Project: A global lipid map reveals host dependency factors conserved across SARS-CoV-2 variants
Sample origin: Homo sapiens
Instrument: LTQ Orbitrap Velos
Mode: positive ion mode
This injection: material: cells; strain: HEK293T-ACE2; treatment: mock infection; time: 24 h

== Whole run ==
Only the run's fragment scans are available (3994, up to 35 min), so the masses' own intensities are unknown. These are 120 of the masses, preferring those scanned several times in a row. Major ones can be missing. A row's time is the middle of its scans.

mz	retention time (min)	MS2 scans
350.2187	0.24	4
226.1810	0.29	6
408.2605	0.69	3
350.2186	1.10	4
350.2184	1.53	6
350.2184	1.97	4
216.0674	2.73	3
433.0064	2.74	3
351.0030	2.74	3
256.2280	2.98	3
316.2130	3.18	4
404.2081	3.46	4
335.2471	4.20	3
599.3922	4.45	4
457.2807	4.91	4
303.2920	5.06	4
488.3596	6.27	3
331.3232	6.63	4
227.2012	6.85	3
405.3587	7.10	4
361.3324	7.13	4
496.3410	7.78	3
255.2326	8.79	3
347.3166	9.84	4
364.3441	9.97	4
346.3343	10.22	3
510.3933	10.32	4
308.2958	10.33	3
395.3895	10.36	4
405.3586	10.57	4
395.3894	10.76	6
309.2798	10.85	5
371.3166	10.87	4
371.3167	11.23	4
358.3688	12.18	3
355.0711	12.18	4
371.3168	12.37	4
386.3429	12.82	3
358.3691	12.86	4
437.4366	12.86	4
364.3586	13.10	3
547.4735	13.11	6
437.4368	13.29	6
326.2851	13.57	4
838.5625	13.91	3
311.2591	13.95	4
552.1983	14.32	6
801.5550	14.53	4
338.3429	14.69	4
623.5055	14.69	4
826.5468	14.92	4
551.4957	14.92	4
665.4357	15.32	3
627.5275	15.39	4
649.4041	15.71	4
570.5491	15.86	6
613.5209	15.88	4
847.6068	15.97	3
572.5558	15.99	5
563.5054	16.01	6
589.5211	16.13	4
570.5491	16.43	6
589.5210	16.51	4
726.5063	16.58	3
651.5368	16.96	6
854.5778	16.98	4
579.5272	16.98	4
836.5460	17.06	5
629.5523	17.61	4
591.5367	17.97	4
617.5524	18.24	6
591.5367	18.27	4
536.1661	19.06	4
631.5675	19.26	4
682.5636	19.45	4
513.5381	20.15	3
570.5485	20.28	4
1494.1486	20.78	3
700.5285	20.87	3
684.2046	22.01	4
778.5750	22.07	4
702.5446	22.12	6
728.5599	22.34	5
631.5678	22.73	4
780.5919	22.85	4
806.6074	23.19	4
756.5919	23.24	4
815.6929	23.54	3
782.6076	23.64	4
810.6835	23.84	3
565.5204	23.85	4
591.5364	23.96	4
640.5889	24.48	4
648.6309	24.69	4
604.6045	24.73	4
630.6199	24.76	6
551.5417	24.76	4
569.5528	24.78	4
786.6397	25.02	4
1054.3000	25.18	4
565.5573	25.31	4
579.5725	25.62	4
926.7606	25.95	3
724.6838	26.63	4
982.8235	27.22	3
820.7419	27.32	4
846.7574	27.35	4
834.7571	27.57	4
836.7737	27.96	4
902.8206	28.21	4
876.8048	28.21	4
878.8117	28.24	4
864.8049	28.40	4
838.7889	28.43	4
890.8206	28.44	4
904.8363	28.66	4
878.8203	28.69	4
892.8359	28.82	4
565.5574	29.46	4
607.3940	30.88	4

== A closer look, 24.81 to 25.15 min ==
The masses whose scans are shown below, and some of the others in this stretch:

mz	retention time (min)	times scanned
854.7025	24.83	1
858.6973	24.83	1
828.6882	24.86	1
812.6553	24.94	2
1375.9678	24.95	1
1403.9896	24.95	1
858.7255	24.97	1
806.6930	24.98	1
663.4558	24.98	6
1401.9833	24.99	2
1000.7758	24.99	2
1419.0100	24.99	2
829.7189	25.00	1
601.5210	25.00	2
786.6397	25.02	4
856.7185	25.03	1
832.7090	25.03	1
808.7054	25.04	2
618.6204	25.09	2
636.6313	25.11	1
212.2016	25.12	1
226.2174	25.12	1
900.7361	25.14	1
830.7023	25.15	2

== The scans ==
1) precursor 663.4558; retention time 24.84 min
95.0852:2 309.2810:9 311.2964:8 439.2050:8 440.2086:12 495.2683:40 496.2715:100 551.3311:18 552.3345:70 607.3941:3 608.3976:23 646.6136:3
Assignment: [M+H]+ of C42H63O4P, probably Tris(2,4-di-tert-butylphenyl)phosphate, CC(C)(C)c1ccc(OP(=O)(Oc2ccc(C(C)(C)C)cc2C(C)(C)C)Oc2ccc(C(C)(C)C)cc2C(C)(C)C)c(C(C)(C)C)c1.

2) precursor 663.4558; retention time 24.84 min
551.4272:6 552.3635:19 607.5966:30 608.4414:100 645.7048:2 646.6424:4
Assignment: Ion formula C42H64O4P+; adduct and structure open. A better scan would help confirm this. Much of the strong signal is not assigned to this ion.

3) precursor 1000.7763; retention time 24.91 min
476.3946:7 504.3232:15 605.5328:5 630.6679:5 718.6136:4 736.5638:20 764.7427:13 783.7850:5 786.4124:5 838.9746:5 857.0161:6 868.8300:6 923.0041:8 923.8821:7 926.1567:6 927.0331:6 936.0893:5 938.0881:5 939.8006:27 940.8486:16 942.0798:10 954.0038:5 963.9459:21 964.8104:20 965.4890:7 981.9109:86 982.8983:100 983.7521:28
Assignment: Best ion formula, uncertain: C60H107NO8P+. A better scan would help confirm this. Much of the strong signal is not assigned to this ion.

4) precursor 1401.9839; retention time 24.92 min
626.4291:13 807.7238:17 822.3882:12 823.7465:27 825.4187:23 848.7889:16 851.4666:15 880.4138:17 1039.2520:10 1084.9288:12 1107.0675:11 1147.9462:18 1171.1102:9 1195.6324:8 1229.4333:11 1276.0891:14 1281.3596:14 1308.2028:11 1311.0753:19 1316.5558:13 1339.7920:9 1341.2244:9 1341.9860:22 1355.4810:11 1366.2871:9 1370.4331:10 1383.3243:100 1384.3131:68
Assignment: Best ion formula, uncertain: C77H143O17P2+. Another ion of the same compound would help confirm this. Much of the strong signal is not assigned to this ion.

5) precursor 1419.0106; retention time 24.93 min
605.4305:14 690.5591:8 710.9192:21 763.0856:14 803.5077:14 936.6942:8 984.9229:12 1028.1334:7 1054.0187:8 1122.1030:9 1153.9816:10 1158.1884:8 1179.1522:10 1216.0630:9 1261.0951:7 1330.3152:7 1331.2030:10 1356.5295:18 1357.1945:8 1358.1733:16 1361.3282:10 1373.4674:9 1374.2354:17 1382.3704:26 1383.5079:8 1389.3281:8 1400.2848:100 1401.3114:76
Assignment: Best ion formula, uncertain: C77H146NO17P2+. Much of the strong signal is not assigned to this ion.

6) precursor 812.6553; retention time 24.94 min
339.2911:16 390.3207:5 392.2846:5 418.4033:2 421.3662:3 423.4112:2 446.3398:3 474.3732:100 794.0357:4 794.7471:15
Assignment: Likely formula C47H90NO7P ([M+H]+, ion C47H91NO7P+). A better scan would help confirm this. Estimated probability 0.91.
Annotated peaks: 339.2911 C21H39O3+; 474.3732 C26H53NO4P+

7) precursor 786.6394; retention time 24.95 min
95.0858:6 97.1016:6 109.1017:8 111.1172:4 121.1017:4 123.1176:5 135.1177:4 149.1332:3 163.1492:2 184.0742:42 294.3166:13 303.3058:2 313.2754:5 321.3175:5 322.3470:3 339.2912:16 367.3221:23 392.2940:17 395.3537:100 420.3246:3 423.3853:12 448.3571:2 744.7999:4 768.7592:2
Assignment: A weak lead: PE O-40:2, C45H88NO7P, [M+H]+. Estimated probability 0.55.
Annotated peaks: 95.0858 C7H11+; 97.1016 C7H13+; 109.1017 C8H13+; 111.1172 C8H15+; 123.1176 C9H15+; 184.0742 C5H15NO4P+; 294.3166 C20H40N+; 313.2754 C19H37O3+; 321.3175 C22H41O+; 339.2912 C21H39O3+; 367.3221 C23H43O3+; 392.2940 C20H43NO4P+; 395.3537 C25H47O3+; 423.3853 C27H51O3+

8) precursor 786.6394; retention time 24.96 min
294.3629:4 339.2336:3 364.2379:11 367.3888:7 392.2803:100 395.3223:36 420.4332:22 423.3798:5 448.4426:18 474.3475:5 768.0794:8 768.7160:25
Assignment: Best ion formula, uncertain: C45H89NO7P+. Estimated probability 0.59.
Annotated peaks: 392.2803 C23H38NO4+

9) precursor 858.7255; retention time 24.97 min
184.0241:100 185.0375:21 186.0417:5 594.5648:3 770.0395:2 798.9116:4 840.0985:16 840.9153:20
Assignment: Best ion formula, uncertain: C50H99NO7P+. What was isolated is the M+2 isotope of that ion.

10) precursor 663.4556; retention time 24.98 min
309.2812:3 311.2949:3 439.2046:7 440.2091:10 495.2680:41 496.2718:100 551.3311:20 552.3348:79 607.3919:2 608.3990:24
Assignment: [M+H]+ of C42H63O4P, probably Tris(2,4-di-tert-butylphenyl)phosphate, CC(C)(C)c1ccc(OP(=O)(Oc2ccc(C(C)(C)C)cc2C(C)(C)C)Oc2ccc(C(C)(C)C)cc2C(C)(C)C)c(C(C)(C)C)c1.

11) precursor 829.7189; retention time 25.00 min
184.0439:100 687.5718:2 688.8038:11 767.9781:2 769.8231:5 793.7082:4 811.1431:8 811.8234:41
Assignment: A weak lead: PE-Cer 46:1;O2, C48H97N2O6P, [M+H]+. A better scan would help confirm this. Estimated probability 0.69.

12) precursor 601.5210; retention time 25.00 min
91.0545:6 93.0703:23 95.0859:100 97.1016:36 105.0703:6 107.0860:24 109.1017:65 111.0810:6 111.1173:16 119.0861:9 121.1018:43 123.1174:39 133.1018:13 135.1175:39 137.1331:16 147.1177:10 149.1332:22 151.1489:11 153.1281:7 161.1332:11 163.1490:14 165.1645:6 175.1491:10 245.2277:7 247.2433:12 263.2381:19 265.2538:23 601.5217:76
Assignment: Likely formula C39H70O5 ([M+H-H2O]+, ion C39H69O4+). Estimated probability 0.83.
Annotated peaks: 91.0545 C7H7+; 93.0703 C7H9+; 95.0859 C7H11+; 97.1016 C7H13+; 105.0703 C8H9+; 107.0860 C8H11+; 109.1017 C8H13+; 111.0810 C7H11O+; 111.1173 C8H15+; 119.0861 C9H11+; 121.1018 C9H13+; 123.1174 C9H15+; 133.1018 C10H13+; 135.1175 C10H15+; 137.1331 C10H17+; 147.1177 C11H15+; 149.1332 C11H17+; 151.1489 C11H19+; 153.1281 C10H17O+; 161.1332 C12H17+; 163.1490 C12H19+; 165.1645 C12H21+; 175.1491 C13H19+; 245.2277 C18H29+; 247.2433 C18H31+; 263.2381 C18H31O+; 265.2538 C18H33O+; 601.5217 C39H69O4+ precursor

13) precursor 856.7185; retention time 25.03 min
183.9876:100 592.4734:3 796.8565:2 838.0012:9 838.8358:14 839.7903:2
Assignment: Best ion formula, uncertain: C50H99NO7P+. A better scan would help confirm this.

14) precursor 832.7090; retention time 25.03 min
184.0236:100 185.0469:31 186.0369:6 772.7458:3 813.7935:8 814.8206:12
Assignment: Best ion formula, uncertain: C48H97NO7P+. What was isolated is the M+2 isotope of that ion.

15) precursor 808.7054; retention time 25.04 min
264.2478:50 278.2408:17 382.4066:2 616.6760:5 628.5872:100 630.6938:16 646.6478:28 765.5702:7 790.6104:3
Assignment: Ion formula C49H94NO7+; adduct and structure open. A better scan would help confirm this.

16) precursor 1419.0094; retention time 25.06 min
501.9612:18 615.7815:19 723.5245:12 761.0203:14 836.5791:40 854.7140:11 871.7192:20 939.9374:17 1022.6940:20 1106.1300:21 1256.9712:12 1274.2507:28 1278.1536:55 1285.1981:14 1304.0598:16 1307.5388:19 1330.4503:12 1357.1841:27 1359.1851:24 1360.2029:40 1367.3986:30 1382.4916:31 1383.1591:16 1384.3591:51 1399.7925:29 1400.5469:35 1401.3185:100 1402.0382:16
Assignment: Best ion formula, uncertain: C77H146NO17P2+. A better scan would help confirm this. Much of the strong signal is not assigned to this ion.

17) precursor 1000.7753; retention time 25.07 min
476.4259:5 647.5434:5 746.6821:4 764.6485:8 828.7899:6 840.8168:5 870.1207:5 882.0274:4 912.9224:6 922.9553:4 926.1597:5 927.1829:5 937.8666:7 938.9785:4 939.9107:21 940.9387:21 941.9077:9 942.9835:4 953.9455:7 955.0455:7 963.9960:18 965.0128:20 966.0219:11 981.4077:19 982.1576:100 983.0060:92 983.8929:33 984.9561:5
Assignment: Best ion formula, uncertain: C60H107NO8P+. A better scan would help confirm this. Much of the strong signal is not assigned to this ion.

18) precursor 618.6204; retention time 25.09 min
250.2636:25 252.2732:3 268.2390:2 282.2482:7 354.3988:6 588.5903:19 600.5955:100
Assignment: Best ion formula, uncertain: C41H80NO2+. Much of the strong signal is not assigned to this ion.

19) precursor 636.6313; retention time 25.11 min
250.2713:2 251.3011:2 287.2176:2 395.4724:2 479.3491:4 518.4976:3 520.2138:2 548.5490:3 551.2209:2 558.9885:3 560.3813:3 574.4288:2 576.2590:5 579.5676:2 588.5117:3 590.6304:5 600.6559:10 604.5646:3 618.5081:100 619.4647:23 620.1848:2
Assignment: Best ion formula, uncertain: C41H82NO3+. A better scan would help confirm this. Much of the strong signal is not assigned to this ion.

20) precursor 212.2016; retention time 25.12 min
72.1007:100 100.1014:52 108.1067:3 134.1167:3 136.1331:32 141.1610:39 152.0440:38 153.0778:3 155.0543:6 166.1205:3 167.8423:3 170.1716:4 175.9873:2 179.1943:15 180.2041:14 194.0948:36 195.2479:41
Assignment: Best ion formula, uncertain: C13H26NO+. Much of the strong signal is not assigned to this ion.

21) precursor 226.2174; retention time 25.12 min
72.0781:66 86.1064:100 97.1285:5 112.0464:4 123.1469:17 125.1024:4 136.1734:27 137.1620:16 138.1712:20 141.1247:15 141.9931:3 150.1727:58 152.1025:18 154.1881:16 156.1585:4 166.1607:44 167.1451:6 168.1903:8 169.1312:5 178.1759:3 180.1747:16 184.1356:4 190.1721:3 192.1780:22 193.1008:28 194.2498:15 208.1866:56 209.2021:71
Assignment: Best ion formula, uncertain: C14H28NO+. A better scan would help confirm this. Much of the strong signal is not assigned to this ion.

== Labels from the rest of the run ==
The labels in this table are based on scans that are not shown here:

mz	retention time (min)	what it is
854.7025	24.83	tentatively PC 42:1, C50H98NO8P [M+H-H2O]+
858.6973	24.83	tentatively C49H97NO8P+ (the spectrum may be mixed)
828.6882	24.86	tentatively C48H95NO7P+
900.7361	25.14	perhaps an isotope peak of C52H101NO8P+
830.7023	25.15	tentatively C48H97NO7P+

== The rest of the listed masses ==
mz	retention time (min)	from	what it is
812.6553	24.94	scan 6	probably C47H90NO7P [M+H]+
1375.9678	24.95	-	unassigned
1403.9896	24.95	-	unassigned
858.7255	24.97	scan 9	perhaps an isotope peak of C50H99NO7P+
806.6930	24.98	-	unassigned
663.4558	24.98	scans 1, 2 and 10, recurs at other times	likely Tris(2,4-di-tert-butylphenyl)phosphate, C42H63O4P [M+H]+, usually a lab contaminant (perhaps background, or a peak's tail)
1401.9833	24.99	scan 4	tentatively C77H143O17P2+ (the spectrum may be mixed)
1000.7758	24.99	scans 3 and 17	tentatively C60H107NO8P+ (the spectrum may be mixed)
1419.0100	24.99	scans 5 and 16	tentatively C77H146NO17P2+ (the spectrum may be mixed)
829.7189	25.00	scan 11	tentatively PE-Cer 46:1;O2, C48H97N2O6P [M+H]+
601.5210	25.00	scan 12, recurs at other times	probably C39H70O5 [M+H-H2O]+ (perhaps background, or a peak's tail)
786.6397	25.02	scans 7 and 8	tentatively PE O-40:2, C45H88NO7P [M+H]+
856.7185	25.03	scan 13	tentatively C50H99NO7P+
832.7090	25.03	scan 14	perhaps an isotope peak of C48H97NO7P+
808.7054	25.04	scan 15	probably C49H94NO7+
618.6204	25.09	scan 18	tentatively C41H80NO2+ (the spectrum may be mixed)
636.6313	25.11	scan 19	tentatively C41H82NO3+ (the spectrum may be mixed)
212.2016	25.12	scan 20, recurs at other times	tentatively C13H26NO+ (the spectrum may be mixed) (perhaps background, or a peak's tail)
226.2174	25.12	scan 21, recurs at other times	tentatively C14H28NO+ (the spectrum may be mixed) (perhaps background, or a peak's tail)